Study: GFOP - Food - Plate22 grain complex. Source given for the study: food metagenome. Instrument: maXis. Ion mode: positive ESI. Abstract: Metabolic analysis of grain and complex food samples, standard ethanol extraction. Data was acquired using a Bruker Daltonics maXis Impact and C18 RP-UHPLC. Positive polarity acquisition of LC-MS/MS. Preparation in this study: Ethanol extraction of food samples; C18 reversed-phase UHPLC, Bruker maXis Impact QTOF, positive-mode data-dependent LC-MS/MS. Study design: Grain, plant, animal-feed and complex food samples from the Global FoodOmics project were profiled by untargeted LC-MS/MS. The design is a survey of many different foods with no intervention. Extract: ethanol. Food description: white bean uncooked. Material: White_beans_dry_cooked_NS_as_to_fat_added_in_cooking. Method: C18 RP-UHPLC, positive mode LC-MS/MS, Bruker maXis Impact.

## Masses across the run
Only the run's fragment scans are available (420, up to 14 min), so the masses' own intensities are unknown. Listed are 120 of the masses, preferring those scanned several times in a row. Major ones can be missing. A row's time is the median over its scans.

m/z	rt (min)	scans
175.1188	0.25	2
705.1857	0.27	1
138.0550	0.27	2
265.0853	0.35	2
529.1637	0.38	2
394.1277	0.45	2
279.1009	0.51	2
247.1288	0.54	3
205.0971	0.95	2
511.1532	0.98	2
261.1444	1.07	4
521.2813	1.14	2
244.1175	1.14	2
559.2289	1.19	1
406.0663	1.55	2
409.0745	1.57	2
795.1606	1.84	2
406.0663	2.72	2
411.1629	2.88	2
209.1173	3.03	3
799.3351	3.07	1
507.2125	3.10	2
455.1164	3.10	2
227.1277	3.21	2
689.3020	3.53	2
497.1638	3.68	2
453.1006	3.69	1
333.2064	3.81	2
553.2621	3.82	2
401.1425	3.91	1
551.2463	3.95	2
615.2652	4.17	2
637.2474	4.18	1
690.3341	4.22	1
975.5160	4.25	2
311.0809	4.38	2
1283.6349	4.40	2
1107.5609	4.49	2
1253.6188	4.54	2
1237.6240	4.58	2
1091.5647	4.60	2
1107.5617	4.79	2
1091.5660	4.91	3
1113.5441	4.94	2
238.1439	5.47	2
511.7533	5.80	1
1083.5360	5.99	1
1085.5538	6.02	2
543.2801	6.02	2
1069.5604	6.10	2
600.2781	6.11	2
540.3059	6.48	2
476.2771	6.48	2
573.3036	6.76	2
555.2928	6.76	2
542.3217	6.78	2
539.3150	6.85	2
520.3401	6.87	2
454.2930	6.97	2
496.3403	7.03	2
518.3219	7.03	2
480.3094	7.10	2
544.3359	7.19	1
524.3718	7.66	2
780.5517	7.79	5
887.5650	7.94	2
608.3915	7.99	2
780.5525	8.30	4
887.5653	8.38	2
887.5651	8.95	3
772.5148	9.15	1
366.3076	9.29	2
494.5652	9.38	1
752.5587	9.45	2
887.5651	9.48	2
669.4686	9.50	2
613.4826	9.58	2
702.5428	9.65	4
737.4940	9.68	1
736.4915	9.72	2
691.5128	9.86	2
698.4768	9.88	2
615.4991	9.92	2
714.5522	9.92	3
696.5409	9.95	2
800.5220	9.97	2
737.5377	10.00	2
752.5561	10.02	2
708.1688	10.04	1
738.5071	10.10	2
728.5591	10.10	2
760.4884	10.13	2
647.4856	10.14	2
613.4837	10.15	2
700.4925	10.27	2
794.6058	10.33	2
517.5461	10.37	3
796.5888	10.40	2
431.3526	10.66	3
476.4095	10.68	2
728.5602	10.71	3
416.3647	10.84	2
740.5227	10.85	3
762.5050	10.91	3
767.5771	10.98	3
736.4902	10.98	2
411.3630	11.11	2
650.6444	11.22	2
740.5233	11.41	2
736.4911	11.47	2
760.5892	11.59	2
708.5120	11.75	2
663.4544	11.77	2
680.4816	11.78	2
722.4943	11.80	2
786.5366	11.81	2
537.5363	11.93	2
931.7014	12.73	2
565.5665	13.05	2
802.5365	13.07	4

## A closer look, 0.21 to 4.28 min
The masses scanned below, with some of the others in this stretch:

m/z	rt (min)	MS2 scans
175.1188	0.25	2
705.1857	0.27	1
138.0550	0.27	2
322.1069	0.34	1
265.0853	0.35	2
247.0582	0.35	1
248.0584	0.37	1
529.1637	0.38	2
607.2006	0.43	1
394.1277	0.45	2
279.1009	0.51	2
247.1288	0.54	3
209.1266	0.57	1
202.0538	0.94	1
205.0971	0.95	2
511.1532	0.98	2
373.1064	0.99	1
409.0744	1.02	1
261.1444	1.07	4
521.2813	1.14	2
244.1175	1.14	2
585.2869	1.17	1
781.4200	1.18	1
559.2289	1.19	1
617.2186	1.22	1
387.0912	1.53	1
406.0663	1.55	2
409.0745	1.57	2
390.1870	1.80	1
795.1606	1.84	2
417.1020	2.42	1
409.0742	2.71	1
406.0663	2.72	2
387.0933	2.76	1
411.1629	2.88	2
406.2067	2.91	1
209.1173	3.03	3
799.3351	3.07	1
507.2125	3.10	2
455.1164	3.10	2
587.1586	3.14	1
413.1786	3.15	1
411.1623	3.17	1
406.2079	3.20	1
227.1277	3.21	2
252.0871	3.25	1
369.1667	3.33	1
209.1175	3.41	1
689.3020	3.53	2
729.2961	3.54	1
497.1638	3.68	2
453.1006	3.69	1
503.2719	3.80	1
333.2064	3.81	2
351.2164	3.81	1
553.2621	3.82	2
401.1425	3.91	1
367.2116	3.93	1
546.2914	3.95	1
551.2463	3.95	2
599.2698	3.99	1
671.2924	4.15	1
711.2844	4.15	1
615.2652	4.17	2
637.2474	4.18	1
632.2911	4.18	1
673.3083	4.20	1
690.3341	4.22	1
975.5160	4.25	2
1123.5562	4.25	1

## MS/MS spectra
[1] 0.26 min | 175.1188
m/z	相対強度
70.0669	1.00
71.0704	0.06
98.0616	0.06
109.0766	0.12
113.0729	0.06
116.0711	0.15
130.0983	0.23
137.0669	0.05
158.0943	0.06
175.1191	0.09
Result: Likely Arginine, NC(N)=NCCCC(N)C(=O)O (C6H14N4O2, [M+H]+). Some main peaks are unassigned, so the spectrum may be mixed.

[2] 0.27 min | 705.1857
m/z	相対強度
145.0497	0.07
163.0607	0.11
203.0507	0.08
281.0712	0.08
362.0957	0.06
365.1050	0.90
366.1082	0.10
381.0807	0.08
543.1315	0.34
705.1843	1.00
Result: Ion formula probably C27H38NaO20+. (p = 0.59).
Annotated peaks: m/z 705.1843 precursor; m/z 543.1315 C21H28NaO15+; m/z 381.0807 C15H18NaO10+; m/z 365.1050 C12H22NaO11+; m/z 163.0607 C6H11O5+; m/z 145.0497 C6H9O4+

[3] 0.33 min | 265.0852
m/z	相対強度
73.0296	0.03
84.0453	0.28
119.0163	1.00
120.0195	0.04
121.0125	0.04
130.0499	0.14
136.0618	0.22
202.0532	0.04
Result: Likely Glutamyl-S-methylcysteine, CSCC(NC(=O)CCC(N)C(=O)O)C(=O)O (C9H16N2O5S, [M+H]+). (p = 0.71). Likely class: Carboxylic acids and derivatives.
Chance of each structure for C9H16N2O5S [M+H]+: 0.71 Glutamyl-S-methylcysteine, CSCC(NC(=O)CCC(N)C(=O)O)C(=O)O; 0.29 something else
Annotated peaks: m/z 130.0499 C5H8NO3+ (piece *C(=O)CCC(N)C(=O)O); m/z 121.0125 C3H5O5+; m/z 119.0163 C4H7O2S+ (piece *C(CSC)C(=O)O); m/z 84.0453 C4H6NO+

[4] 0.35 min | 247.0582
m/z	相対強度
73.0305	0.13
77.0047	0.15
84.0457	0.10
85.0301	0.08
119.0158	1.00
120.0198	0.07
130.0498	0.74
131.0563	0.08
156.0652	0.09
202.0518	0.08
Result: Low-mass fragments fit 130.0498 C5H8NO3+.

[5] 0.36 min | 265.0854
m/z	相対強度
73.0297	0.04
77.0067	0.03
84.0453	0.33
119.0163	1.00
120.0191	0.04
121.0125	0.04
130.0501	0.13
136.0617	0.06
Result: Likely Glutamyl-S-methylcysteine, CSCC(NC(=O)CCC(N)C(=O)O)C(=O)O (C9H16N2O5S, [M+H]+). (p = 0.71). Likely class: Carboxylic acids and derivatives.
Chance of each structure for C9H16N2O5S [M+H]+: 0.71 Glutamyl-S-methylcysteine, CSCC(NC(=O)CCC(N)C(=O)O)C(=O)O; 0.29 something else
Annotated peaks: m/z 130.0501 C5H8NO3+ (piece *C(=O)CCC(N)C(=O)O); m/z 121.0125 C3H5O5+; m/z 119.0163 C4H7O2S+ (piece *C(CSC)C(=O)O); m/z 84.0453 C4H6NO+

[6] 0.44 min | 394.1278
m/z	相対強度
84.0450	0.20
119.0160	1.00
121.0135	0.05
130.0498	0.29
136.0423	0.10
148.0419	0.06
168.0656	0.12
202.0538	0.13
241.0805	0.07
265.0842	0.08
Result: Likely CSCC(NC(=O)CCC(NC(=O)CCC(N)C(=O)O)C(=O)O)C(=O)O (C14H23N3O8S, [M+H]+). (p = 0.76). Likely class: Carboxylic acids and derivatives.
Chance of each structure for C14H23N3O8S [M+H]+: 0.76 CSCC(NC(=O)CCC(NC(=O)CCC(N)C(=O)O)C(=O)O)C(=O)O; 0.24 something else
Annotated peaks: m/z 202.0538 C8H12NO3S+; m/z 168.0656 C8H10NO3+; m/z 148.0419 C5H10NO2S+; m/z 136.0423 C4H10NO2S+ (piece *NC(CSC)C(=O)O); m/z 130.0498 C5H8NO3+ (piece *C(=O)CCC(N)C(=O)O); m/z 121.0135 C3H5O5+; m/z 119.0160 C4H7O2S+ (piece *C(CSC)C(=O)O); m/z 84.0450 C4H6NO+

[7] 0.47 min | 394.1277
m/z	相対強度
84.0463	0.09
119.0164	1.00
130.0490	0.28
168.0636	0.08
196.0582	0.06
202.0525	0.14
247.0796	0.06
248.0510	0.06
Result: Likely CSCC(NC(=O)CCC(NC(=O)CCC(N)C(=O)O)C(=O)O)C(=O)O (C14H23N3O8S, [M+H]+). (p = 0.74). Likely class: Carboxylic acids and derivatives.
Chance of each structure for C14H23N3O8S [M+H]+: 0.74 CSCC(NC(=O)CCC(NC(=O)CCC(N)C(=O)O)C(=O)O)C(=O)O; 0.26 something else
Annotated peaks: m/z 248.0510 C7H10N3O7+; m/z 119.0164 C4H7O2S+ (piece *C(CSC)C(=O)O)

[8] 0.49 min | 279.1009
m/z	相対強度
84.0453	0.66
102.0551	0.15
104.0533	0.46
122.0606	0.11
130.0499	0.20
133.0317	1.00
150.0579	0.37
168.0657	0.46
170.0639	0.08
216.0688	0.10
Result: Likely gamma-Glutamylmethionine, CSCCC(NC(=O)CCC(N)C(=O)O)C(=O)O (C10H18N2O5S, [M+H]+). (p = 0.77). Likely class: Carboxylic acids and derivatives.
Chance of each structure for C10H18N2O5S [M+H]+: 0.77 gamma-Glutamylmethionine, CSCCC(NC(=O)CCC(N)C(=O)O)C(=O)O; 0.23 something else
Annotated peaks: m/z 216.0688 C9H14NO3S+ (CH5NO2 lost); m/z 170.0639 C8H12NOS+; m/z 168.0657 C8H10NO3+; m/z 150.0579 C5H12NO2S+ (piece *NC(CCSC)C(=O)O); m/z 133.0317 C5H9O2S+ (piece *C(CCSC)C(=O)O); m/z 130.0499 C5H8NO3+ (piece *C(=O)CCC(N)C(=O)O); m/z 122.0606 C7H8NO+; m/z 104.0533 C4H10NS+; m/z 102.0551 C4H8NO2+ (piece *CCC(N)C(=O)O); m/z 84.0453 C4H6NO+

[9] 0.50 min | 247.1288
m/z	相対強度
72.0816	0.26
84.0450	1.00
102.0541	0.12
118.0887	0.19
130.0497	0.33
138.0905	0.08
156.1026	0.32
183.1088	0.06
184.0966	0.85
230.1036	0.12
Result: [M+H]+ of C10H18N2O5; best candidate, uncertain: gamma-glutamylvaline, CC(C)C(NC(=O)CCC(N)C(=O)O)C(=O)O. (p = 0.56). Likely class: Carboxylic acids and derivatives.
Chance of each structure for C10H18N2O5 [M+H]+: 0.56 gamma-glutamylvaline, CC(C)C(NC(=O)CCC(N)C(=O)O)C(=O)O; 0.04 2-amino-5-[[(1S)-1-carboxybutyl]amino]-5-oxopentanoic acid, CCCC(NC(=O)CCC(N)C(=O)O)C(=O)O; 0.03 H-glu-val-oh, CC(C)C(NC(=O)C(N)CCC(=O)O)C(=O)O; 0.37 something else
Annotated peaks: m/z 230.1036 C10H16NO5+ (NH3 lost); m/z 184.0966 C9H14NO3+ (CH5NO2 lost); m/z 156.1026 C8H14NO2+ (C2H5NO3 lost); m/z 130.0497 C5H8NO3+; m/z 84.0450 C4H6NO+; m/z 72.0816 C4H10N+

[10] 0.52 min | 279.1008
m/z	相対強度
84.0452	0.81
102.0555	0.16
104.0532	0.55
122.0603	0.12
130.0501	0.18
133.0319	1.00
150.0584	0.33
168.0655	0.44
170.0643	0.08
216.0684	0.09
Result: Likely gamma-Glutamylmethionine, CSCCC(NC(=O)CCC(N)C(=O)O)C(=O)O (C10H18N2O5S, [M+H]+). (p = 0.77). Likely class: Carboxylic acids and derivatives.
Chance of each structure for C10H18N2O5S [M+H]+: 0.77 gamma-Glutamylmethionine, CSCCC(NC(=O)CCC(N)C(=O)O)C(=O)O; 0.23 something else
Annotated peaks: m/z 216.0684 C9H14NO3S+ (CH5NO2 lost); m/z 170.0643 C8H12NOS+; m/z 168.0655 C8H10NO3+; m/z 150.0584 C5H12NO2S+ (piece *NC(CCSC)C(=O)O); m/z 133.0319 C5H9O2S+ (piece *C(CCSC)C(=O)O); m/z 130.0501 C5H8NO3+ (piece *C(=O)CCC(N)C(=O)O); m/z 122.0603 C7H8NO+; m/z 104.0532 C4H10NS+; m/z 102.0555 C4H8NO2+ (piece *CCC(N)C(=O)O); m/z 84.0452 C4H6NO+

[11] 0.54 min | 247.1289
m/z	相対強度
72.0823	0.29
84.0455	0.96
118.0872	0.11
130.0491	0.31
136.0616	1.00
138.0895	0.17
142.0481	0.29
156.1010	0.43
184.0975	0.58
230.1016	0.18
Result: Ion formula probably C10H19N2O5+. This spectrum alone may not be enough to confirm it.

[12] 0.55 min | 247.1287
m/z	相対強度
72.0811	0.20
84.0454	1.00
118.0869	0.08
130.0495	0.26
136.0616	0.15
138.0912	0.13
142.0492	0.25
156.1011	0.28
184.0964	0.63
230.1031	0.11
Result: [M+H]+ of C10H18N2O5; best candidate, uncertain: gamma-glutamylvaline, CC(C)C(NC(=O)CCC(N)C(=O)O)C(=O)O. (p = 0.55). Likely class: Carboxylic acids and derivatives.
Chance of each structure for C10H18N2O5 [M+H]+: 0.55 gamma-glutamylvaline, CC(C)C(NC(=O)CCC(N)C(=O)O)C(=O)O; 0.04 2-amino-5-[[(1S)-1-carboxybutyl]amino]-5-oxopentanoic acid, CCCC(NC(=O)CCC(N)C(=O)O)C(=O)O; 0.03 H-glu-val-oh, CC(C)C(NC(=O)C(N)CCC(=O)O)C(=O)O; 0.38 something else
Annotated peaks: m/z 230.1031 C10H16NO5+ (NH3 lost); m/z 184.0964 C9H14NO3+ (CH5NO2 lost); m/z 142.0492 C6H8NO3+; m/z 138.0912 C8H12NO+; m/z 136.0616 C4H10NO4+; m/z 130.0495 C5H8NO3+; m/z 118.0869 C5H12NO2+; m/z 84.0454 C4H6NO+; m/z 72.0811 C4H10N+

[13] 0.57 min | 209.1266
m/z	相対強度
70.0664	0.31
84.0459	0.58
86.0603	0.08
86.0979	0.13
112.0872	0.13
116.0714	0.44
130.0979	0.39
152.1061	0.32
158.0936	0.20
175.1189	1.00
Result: Low-mass fragments fit 130.0979 C5H12N3O+, 116.0714 C5H10NO2+, 86.0603 C4H8NO+.

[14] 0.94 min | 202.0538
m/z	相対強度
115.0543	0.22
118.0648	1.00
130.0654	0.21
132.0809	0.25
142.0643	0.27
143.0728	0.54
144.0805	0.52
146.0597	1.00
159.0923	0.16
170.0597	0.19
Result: Unassigned.

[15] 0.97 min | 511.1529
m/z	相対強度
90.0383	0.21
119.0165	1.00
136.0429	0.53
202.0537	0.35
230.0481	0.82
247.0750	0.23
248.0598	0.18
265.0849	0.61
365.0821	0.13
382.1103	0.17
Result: Likely formula C18H30N4O9S2 ([M+H]+, ion C18H31N4O9S2+). (p = 0.88). Likely class: Carboxylic acids and derivatives.
Chance of each structure for C18H30N4O9S2 [M+H]+: 0.20 CSCC(NC(=O)CCC(NC(=O)C(CSC)NC(=O)CCC(N)C(=O)O)C(=O)O)C(=O)O (in silico); 0.80 something else
Annotated peaks: m/z 382.1103 C13H24N3O6S2+; m/z 365.0821 C16H17N2O6S+; m/z 248.0598 C9H14NO5S+; m/z 230.0481 C9H12NO4S+; m/z 202.0537 C8H12NO3S+; m/z 136.0429 C4H10NO2S+; m/z 119.0165 C4H7O2S+; m/z 90.0383 C3H8NS+

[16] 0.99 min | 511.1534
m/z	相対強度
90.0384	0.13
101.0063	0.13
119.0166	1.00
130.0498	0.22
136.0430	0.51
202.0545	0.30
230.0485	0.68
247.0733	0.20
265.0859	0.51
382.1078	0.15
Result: Likely formula C18H30N4O9S2 ([M+H]+, ion C18H31N4O9S2+). (p = 0.88). Likely class: Carboxylic acids and derivatives.
Chance of each structure for C18H30N4O9S2 [M+H]+: 0.20 CSCC(NC(=O)CCC(NC(=O)C(CSC)NC(=O)CCC(N)C(=O)O)C(=O)O)C(=O)O (in silico); 0.80 something else
Annotated peaks: m/z 382.1078 C16H20N3O6S+; m/z 230.0485 C9H12NO4S+; m/z 136.0430 C4H10NO2S+; m/z 130.0498 C5H8NO3+; m/z 119.0166 C4H7O2S+; m/z 101.0063 C4H5OS+

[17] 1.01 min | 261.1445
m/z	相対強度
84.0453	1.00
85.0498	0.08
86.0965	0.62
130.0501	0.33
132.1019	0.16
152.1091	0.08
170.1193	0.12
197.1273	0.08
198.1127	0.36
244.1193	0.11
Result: Ion formula probably C11H21N2O5+. This spectrum alone may not be enough to confirm it. (p = 0.70).
Annotated peaks: m/z 244.1193 C11H18NO5+ (NH3 lost); m/z 198.1127 C10H16NO3+ (CH5NO2 lost); m/z 132.1019 C6H14NO2+; m/z 130.0501 C5H8NO3+; m/z 86.0965 C5H12N+; m/z 84.0453 C4H6NO+

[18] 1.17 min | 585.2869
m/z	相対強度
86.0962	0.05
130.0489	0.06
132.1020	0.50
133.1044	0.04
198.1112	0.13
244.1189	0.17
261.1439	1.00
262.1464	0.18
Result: Low-mass fragments fit 132.1020 C6H14NO2+, 86.0962 C5H12N+.

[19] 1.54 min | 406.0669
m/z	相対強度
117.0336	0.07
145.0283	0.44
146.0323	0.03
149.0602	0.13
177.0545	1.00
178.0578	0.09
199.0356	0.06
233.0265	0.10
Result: Formula candidates: C18H14F2N3O4S+, score 0.11; C15H15F3N3O5S+, score 0.08.

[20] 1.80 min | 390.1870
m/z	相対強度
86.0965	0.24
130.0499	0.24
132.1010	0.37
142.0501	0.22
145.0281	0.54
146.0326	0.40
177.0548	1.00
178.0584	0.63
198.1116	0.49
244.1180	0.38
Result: Ion formula probably C16H28N3O8+. (p = 0.53).
Chance of each structure for C16H27N3O8 [M+H]+: 0.14 Glu-Glu-Leu, CC(C)CC(NC(=O)C(CCC(=O)O)NC(=O)C(N)CCC(=O)O)C(=O)O; 0.10 Glu-Glu-Ile, CCC(C)C(NC(=O)C(CCC(=O)O)NC(=O)C(N)CCC(=O)O)C(=O)O; 0.06 CC(C)CC(NC(=O)CCC(N)C(=O)O)C(=O)NC(CCC(=O)O)C(=O)O; 0.70 something else
Annotated peaks: m/z 244.1180 C11H18NO5+; m/z 177.0548 C10H9O3+; m/z 145.0281 C9H5O2+; m/z 142.0501 C6H8NO3+; m/z 130.0499 C5H8NO3+; m/z 86.0965 C5H12N+

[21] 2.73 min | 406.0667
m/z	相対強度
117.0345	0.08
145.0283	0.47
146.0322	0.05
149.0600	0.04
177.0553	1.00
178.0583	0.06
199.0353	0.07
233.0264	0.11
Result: No annotation.

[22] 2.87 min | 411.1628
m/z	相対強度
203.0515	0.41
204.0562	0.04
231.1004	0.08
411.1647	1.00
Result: The ion is C18H28NaO9+. This scan alone may not settle the call.

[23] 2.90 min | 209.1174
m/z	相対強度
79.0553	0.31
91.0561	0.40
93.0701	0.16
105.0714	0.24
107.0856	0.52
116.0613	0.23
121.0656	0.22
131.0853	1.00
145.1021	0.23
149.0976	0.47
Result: Ion formula probably C12H17O3+. This spectrum alone may not be enough to confirm it. (p = 0.63).
Annotated peaks: m/z 145.1021 C11H13+ (CH2O2 + H2O lost); m/z 131.0853 C10H11+ (C2H6O3 lost); m/z 121.0656 C8H9O+ (C4H8O2 lost); m/z 116.0613 C9H8+•; m/z 107.0856 C8H11+; m/z 93.0701 C7H9+; m/z 79.0553 C6H7+

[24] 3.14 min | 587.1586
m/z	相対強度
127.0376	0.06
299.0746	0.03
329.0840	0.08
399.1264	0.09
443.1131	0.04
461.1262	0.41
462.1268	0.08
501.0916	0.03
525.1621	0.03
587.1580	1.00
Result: [M+Na]+ of C23H32O16; a weak lead is Cc1occc(=O)c1OC1OC(COC(=O)CC(C)(O)CC(=O)O)C(O)C(O)C1OC1OCC(O)(CO)C1O or something close to it. (p = 0.67). Likely class: Saccharolipids.
Annotated peaks: m/z 587.1580 precursor; m/z 461.1262 C17H26NaO13+; m/z 399.1264 C16H24NaO10+; m/z 329.0840 C12H18NaO9+; m/z 299.0746 C11H16NaO8+; m/z 127.0376 C4H8NaO3+

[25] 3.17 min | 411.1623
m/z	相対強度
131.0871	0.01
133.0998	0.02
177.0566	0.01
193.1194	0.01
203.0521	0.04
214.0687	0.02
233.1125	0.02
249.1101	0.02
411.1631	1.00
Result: Ion formula probably C18H28NaO9+. (p = 0.71).
Chance of each structure for C18H28O9 [M+Na]+: 0.11 beta-Glucopyranosyl-11-hydroxyjasmonic acid, CC(C=CCC1C(=O)CCC1CC(=O)O)OC1OC(CO)C(O)C(O)C1O; 0.05 CC=CC(CC1C(=O)CCC1CC(=O)O)OC1OC(CO)C(O)C(O)C1O; 0.03 CC=C1C(OC2OC(CO)C(O)C(O)C2O)OC=C(C(=O)OC)C1CCC; 0.81 something else
Annotated peaks: m/z 411.1631 precursor; m/z 249.1101 C12H18NaO4+; m/z 203.0521 C6H12NaO6+; m/z 193.1194 C10H18NaO2+

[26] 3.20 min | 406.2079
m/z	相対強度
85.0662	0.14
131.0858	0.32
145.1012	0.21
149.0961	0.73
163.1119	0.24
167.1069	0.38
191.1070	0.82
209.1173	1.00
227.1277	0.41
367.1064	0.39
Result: Likely 12:4+3O fatty acyl hexoside, O=C(O)CC1CCC(=O)C1CC=CCCOC1OC(CO)C(O)C(O)C1O or a close isomer (C18H28O9, [M+NH4]+). (p = 0.71). Likely class: Fatty Acyls.
Chance of each structure for C18H28O9 [M+NH4]+: 0.11 12:4+3O fatty acyl hexoside, O=C(O)CC1CCC(=O)C1CC=CCCOC1OC(CO)C(O)C(O)C1O; 0.06 CC=CC(CC1C(=O)CCC1CC(=O)O)OC1OC(CO)C(O)C(O)C1O; 0.04 beta-Glucopyranosyl-11-hydroxyjasmonic acid, CC(C=CCC1C(=O)CCC1CC(=O)O)OC1OC(CO)C(O)C(O)C1O; 0.03 O=C(O)CC1CCC(=O)C1CC=CCCOC1C(CO)OC(O)C(O)C1O; 0.76 something else
Annotated peaks: m/z 227.1277 C12H19O4+; m/z 209.1173 C12H17O3+; m/z 191.1070 C12H15O2+; m/z 167.1069 C10H15O2+; m/z 163.1119 C11H15O+; m/z 149.0961 C10H13O+; m/z 145.1012 C11H13+; m/z 131.0858 C10H11+

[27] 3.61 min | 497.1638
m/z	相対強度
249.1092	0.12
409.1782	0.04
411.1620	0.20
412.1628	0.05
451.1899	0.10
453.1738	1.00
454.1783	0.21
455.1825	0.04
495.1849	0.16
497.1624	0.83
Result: Likely formula C21H30O12 ([M+Na]+, ion C21H30NaO12+). (p = 0.88).
Annotated peaks: m/z 497.1624 precursor; m/z 453.1738 C20H30NaO10+ (CO2 lost); m/z 411.1620 C18H28NaO9+ (C3H2O3 lost); m/z 249.1092 C12H18NaO4+

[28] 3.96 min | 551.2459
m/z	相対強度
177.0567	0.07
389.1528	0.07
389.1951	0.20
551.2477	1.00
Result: Likely formula C26H40O11 ([M+Na]+, ion C26H40NaO11+). This scan alone may not settle the call. (p = 0.79).
Annotated peaks: m/z 551.2477 precursor; m/z 389.1951 C20H30NaO6+

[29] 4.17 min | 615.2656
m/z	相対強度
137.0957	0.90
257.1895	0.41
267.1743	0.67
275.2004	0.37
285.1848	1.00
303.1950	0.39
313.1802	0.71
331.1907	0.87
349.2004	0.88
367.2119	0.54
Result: Likely formula C29H42O14 ([M+H]+, ion C29H43O14+). (p = 0.79).
Annotated peaks: m/z 367.2119 C20H31O6+; m/z 349.2004 C20H29O5+; m/z 331.1907 C20H27O4+; m/z 313.1802 C20H25O3+; m/z 303.1950 C19H27O3+; m/z 285.1848 C19H25O2+; m/z 275.2004 C18H27O2+; m/z 267.1743 C19H23O+; m/z 257.1895 C18H25O+; m/z 137.0957 C9H13O+

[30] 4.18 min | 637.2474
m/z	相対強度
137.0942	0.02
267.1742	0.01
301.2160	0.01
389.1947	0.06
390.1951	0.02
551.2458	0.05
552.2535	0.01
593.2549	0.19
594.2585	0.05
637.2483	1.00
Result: Comes out with scan 29, and together they fit one molecule, C29H42O14, as [M+H]+ there and [M+Na]+ here. The ion is then C29H42NaO14+.

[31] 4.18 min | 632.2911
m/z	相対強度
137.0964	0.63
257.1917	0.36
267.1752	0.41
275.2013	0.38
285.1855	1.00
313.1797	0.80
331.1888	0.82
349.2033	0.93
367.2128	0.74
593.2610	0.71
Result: Appears at about the same time as scan 29, and the two masses fit one molecule, C29H42O14, as [M+H]+ there and [M+NH4]+ here. The ion is then C29H46NO14+.
Annotated peaks: m/z 367.2128 C20H31O6+; m/z 313.1797 C20H25O3+; m/z 285.1855 C19H25O2+; m/z 275.2013 C18H27O2+; m/z 267.1752 C19H23O+; m/z 137.0964 C9H13O+

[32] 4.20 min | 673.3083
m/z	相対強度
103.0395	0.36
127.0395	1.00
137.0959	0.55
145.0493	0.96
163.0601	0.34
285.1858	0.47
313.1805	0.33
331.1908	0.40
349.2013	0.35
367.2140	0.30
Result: Likely formula C32H48O15 ([M+H]+, ion C32H49O15+). (p = 0.81).
Annotated peaks: m/z 349.2013 C20H29O5+; m/z 331.1908 C20H27O4+; m/z 313.1805 C20H25O3+; m/z 285.1858 C19H25O2+; m/z 163.0601 C6H11O5+; m/z 145.0493 C6H9O4+; m/z 137.0959 C9H13O+; m/z 127.0395 C6H7O3+; m/z 103.0395 C4H7O3+

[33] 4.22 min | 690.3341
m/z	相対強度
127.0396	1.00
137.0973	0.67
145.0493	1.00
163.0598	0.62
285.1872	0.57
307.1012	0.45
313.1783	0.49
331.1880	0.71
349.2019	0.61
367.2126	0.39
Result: Comes out with scan 32, and together they fit one molecule, C32H48O15, as [M+H]+ there and [M+NH4]+ here. So this ion is probably C32H52NO15+.
Annotated peaks: m/z 367.2126 C20H31O6+; m/z 349.2019 C20H29O5+; m/z 163.0598 C6H11O5+; m/z 145.0493 C6H9O4+; m/z 137.0973 C9H13O+; m/z 127.0396 C6H7O3+

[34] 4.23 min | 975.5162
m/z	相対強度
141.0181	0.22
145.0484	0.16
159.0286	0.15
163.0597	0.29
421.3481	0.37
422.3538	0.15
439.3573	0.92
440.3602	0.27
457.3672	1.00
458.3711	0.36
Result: Likely formula C48H78O20 ([M+H]+, ion C48H79O20+). (p = 0.94).
Annotated peaks: m/z 457.3672 C30H49O3+; m/z 439.3573 C30H47O2+; m/z 421.3481 C30H45O+; m/z 163.0597 C6H11O5+; m/z 159.0286 C6H7O5+; m/z 141.0181 C6H5O4+

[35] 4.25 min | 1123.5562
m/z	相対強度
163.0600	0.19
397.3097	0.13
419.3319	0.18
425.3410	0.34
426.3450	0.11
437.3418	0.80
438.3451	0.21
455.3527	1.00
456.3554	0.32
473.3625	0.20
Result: Likely formula C53H86O25 ([M+H]+, ion C53H87O25+). (p = 0.98).
Chance of each structure for C53H86O25 [M+H]+: 0.11 CC1(C)CC(O)C2(CO)C(O)CC3(C)C(=CCC4C5(C)CCC(OC6OC(C(=O)O)C(O)C(OC7OCC(O)C(O)C7OC7OC(CO)C(O)C(O)C7O)C6OC6OC(CO)C(O)C(O)C6O)C(C)(CO)C5CCC43C)C2C1; 0.89 something else
Annotated peaks: m/z 473.3625 C30H49O4+; m/z 455.3527 C30H47O3+; m/z 437.3418 C30H45O2+; m/z 425.3410 C29H45O2+; m/z 419.3319 C30H43O+; m/z 397.3097 C27H41O2+; m/z 163.0600 C6H11O5+

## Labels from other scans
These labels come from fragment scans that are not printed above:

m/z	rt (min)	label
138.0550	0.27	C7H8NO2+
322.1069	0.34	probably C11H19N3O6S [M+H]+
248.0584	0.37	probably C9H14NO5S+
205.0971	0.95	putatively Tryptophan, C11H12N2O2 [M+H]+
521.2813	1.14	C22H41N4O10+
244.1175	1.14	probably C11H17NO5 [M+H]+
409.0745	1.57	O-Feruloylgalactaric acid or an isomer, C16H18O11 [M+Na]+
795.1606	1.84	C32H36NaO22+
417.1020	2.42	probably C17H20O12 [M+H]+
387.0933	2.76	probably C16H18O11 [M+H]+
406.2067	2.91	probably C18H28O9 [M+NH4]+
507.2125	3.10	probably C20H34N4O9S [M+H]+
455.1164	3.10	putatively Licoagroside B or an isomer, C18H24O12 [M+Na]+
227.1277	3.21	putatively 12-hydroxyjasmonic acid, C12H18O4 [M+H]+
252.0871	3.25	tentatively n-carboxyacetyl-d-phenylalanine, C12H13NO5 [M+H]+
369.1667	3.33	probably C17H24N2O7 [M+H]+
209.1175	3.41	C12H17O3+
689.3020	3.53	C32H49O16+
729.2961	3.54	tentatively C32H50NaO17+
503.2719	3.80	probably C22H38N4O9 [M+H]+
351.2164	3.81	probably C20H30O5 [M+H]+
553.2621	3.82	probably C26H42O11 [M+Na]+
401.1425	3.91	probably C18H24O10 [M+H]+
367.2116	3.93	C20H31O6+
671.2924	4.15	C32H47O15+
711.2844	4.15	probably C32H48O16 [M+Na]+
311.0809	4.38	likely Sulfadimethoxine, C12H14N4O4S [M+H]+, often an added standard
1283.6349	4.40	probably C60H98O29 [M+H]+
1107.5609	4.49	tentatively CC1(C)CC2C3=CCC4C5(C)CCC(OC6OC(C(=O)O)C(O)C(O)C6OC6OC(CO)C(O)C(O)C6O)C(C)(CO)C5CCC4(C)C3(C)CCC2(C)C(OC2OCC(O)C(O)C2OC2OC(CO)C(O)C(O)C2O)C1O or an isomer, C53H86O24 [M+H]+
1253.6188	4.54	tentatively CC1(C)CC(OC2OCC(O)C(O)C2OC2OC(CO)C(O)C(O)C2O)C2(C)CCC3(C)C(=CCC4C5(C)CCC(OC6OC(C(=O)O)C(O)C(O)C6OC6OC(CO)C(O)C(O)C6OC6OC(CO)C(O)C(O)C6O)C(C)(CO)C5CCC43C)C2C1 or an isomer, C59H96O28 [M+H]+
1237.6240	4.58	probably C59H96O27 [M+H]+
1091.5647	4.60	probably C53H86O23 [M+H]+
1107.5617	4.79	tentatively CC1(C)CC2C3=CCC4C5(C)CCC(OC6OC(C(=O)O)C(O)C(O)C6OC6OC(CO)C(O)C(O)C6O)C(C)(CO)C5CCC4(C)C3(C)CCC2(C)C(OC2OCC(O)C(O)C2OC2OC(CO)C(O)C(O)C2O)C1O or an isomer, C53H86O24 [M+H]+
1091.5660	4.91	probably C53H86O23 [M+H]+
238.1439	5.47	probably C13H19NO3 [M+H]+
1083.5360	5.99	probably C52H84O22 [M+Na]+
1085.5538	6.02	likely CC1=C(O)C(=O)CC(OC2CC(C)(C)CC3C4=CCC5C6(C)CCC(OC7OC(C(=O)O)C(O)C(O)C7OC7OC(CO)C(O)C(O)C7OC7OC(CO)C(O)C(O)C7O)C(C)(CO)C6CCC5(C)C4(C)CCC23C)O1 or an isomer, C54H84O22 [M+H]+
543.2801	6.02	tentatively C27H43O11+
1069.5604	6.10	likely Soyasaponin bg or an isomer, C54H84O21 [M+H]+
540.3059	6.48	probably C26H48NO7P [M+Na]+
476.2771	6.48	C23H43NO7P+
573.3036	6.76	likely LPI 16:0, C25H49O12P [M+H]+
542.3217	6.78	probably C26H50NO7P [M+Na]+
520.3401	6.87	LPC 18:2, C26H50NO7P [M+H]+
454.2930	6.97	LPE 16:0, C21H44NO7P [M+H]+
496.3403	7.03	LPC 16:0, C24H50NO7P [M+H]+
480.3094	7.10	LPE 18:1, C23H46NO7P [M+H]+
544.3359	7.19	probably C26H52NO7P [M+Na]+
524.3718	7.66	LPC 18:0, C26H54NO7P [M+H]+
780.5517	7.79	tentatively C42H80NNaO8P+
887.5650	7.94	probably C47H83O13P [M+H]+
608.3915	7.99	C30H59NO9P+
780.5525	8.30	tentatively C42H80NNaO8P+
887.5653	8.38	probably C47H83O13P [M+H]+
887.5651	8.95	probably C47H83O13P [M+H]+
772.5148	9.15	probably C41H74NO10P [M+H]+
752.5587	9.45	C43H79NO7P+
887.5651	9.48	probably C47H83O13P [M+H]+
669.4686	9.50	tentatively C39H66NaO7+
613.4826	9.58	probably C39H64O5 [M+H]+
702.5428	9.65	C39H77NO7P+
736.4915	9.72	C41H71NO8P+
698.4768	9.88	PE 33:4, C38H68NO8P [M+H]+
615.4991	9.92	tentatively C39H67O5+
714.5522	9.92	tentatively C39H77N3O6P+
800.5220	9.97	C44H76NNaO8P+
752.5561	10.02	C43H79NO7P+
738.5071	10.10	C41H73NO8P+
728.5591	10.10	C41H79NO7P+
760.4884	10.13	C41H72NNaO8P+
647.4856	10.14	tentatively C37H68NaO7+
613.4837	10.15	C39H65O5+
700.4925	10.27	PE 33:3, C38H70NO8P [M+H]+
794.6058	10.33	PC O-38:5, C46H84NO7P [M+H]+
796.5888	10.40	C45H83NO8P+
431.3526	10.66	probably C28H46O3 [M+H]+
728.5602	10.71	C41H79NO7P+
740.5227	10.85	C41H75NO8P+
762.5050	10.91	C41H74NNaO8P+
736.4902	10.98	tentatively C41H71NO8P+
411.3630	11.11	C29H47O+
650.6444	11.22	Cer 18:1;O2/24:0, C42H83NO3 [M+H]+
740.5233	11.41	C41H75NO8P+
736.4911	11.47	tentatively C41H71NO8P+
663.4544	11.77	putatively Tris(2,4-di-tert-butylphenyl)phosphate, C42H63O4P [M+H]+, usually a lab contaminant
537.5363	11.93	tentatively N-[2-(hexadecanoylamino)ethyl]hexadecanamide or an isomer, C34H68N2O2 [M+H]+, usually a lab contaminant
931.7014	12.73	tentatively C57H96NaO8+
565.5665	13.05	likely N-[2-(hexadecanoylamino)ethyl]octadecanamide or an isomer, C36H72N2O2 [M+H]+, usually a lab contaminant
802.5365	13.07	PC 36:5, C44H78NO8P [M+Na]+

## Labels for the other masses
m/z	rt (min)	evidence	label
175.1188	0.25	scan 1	likely Arginine, C6H14N4O2 [M+H]+ (the spectrum may be mixed)
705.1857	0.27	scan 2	tentatively C27H38NaO20+
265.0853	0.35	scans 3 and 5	likely Glutamyl-S-methylcysteine, C9H16N2O5S [M+H]+
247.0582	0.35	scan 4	unlabelled
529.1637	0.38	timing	probably [2M+H]+ of the molecule that gives 265.0853 (likely Glutamyl-S-methylcysteine)
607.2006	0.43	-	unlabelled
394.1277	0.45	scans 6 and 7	likely CSCC(NC(=O)CCC(NC(=O)CCC(N)C(=O)O)C(=O)O)C(=O)O, C14H23N3O8S [M+H]+
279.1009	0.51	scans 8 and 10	likely gamma-Glutamylmethionine, C10H18N2O5S [M+H]+
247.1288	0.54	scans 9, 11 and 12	tentatively gamma-glutamylvaline, C10H18N2O5 [M+H]+
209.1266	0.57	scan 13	unlabelled
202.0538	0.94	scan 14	unlabelled
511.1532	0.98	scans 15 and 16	probably C18H30N4O9S2 [M+H]+
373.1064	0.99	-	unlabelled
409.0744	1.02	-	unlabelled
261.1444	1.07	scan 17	tentatively C11H21N2O5+
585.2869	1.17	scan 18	unlabelled
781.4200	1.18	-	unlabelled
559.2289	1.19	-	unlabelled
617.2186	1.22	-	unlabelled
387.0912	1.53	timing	probably [M+H]+ of the molecule that gives 409.0745 (O-Feruloylgalactaric acid or an isomer)
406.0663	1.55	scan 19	unlabelled
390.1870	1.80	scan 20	tentatively C16H28N3O8+
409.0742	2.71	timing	probably [M+Na]+ of the molecule that gives 387.0933 (C16H18O11)
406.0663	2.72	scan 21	unlabelled
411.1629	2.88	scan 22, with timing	probably [M+Na]+ of the molecule that gives 406.2067 (C18H28O9)
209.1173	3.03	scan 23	tentatively C12H17O3+
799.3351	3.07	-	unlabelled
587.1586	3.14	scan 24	tentatively Cc1occc(=O)c1OC1OC(COC(=O)CC(C)(O)CC(=O)O)C(O)C(O)C1OC1OCC(O)(CO)C1O or an isomer, C23H32O16 [M+Na]+
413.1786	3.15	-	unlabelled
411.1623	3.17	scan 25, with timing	probably [M+Na]+ of the molecule that gives 406.2079 (likely 12:4+3O fatty acyl hexoside or an isomer)
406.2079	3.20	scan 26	likely 12:4+3O fatty acyl hexoside or an isomer, C18H28O9 [M+NH4]+
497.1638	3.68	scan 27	probably C21H30O12 [M+Na]+
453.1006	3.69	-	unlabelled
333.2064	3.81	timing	probably [M+H-H2O]+ of the molecule that gives 351.2164 (C20H30O5)
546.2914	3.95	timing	probably [M+NH4]+ of the molecule that gives 551.2463 (C26H40O11)
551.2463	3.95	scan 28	probably C26H40O11 [M+Na]+
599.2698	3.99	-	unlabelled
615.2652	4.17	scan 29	probably C29H42O14 [M+H]+
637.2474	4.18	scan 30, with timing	probably [M+Na]+ of the molecule that gives 615.2652 (C29H42O14)
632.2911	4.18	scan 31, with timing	probably [M+NH4]+ of the molecule that gives 615.2652 (C29H42O14)
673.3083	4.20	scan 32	probably C32H48O15 [M+H]+
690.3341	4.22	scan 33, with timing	probably [M+NH4]+ of the molecule that gives 673.3083 (C32H48O15)
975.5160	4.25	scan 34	probably C48H78O20 [M+H]+
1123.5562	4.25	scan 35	probably C53H86O25 [M+H]+
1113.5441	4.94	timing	probably [M+Na]+ of the molecule that gives 1091.5660 (C53H86O23)
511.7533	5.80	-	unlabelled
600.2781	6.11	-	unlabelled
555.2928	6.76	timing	probably [M+H-H2O]+ of the molecule that gives 573.3036 (likely LPI 16:0)
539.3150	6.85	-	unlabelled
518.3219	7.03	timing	probably [M+Na]+ of the molecule that gives 496.3403 (LPC 16:0)
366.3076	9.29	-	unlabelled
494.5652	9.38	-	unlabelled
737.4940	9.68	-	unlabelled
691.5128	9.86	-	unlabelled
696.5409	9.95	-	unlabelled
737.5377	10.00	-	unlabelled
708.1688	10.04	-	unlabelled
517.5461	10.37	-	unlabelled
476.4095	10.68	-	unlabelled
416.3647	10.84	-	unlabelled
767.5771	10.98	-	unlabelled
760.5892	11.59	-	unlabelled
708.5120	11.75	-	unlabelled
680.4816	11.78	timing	probably [M+NH4]+ of the molecule that gives 663.4544 (putatively Tris(2,4-di-tert-butylphenyl)phosphate), usually a lab contaminant
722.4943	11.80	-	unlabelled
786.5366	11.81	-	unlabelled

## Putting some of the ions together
- At 0.35 min, 2 masses probably come from one molecule, likely Glutamyl-S-methylcysteine (C9H16N2O5S): 265.0853 [M+H]+ and 529.1637 [2M+H]+.
- At 1.57 min, 2 masses probably come from one molecule, O-Feruloylgalactaric acid or an isomer (C16H18O11): 409.0745 [M+Na]+ and 387.0912 [M+H]+.
- At 2.76 min, 2 masses probably come from one molecule, C16H18O11: 387.0933 [M+H]+ and 409.0742 [M+Na]+.
- At 2.91 min, 2 masses probably come from one molecule, C18H28O9: 406.2067 [M+NH4]+ and 411.1629 [M+Na]+.
- At 3.20 min, 2 masses probably come from one molecule, likely 12:4+3O fatty acyl hexoside or an isomer (C18H28O9): 406.2079 [M+NH4]+ and 411.1623 [M+Na]+.
- At 3.81 min, 2 masses probably come from one molecule, C20H30O5: 351.2164 [M+H]+ and 333.2064 [M+H-H2O]+.
- At 3.95 min, 2 masses probably come from one molecule, C26H40O11: 551.2463 [M+Na]+ and 546.2914 [M+NH4]+.
- At 4.17 min, 3 masses probably come from one molecule, C29H42O14: 615.2652 [M+H]+, 637.2474 [M+Na]+ and 632.2911 [M+NH4]+.
- At 4.20 min, 2 masses probably come from one molecule, C32H48O15: 673.3083 [M+H]+ and 690.3341 [M+NH4]+.
- At 4.91 min, 2 masses probably come from one molecule, C53H86O23: 1091.5660 [M+H]+ and 1113.5441 [M+Na]+.
- At 6.76 min, 2 masses probably come from one molecule, likely LPI 16:0 (C25H49O12P): 573.3036 [M+H]+ and 555.2928 [M+H-H2O]+.
- At 7.03 min, 2 masses probably come from one molecule, LPC 16:0 (C24H50NO7P): 496.3403 [M+H]+ and 518.3219 [M+Na]+.
- At 11.77 min, 2 masses probably come from one molecule, putatively Tris(2,4-di-tert-butylphenyl)phosphate (C42H63O4P), usually a lab contaminant: 663.4544 [M+H]+ and 680.4816 [M+NH4]+.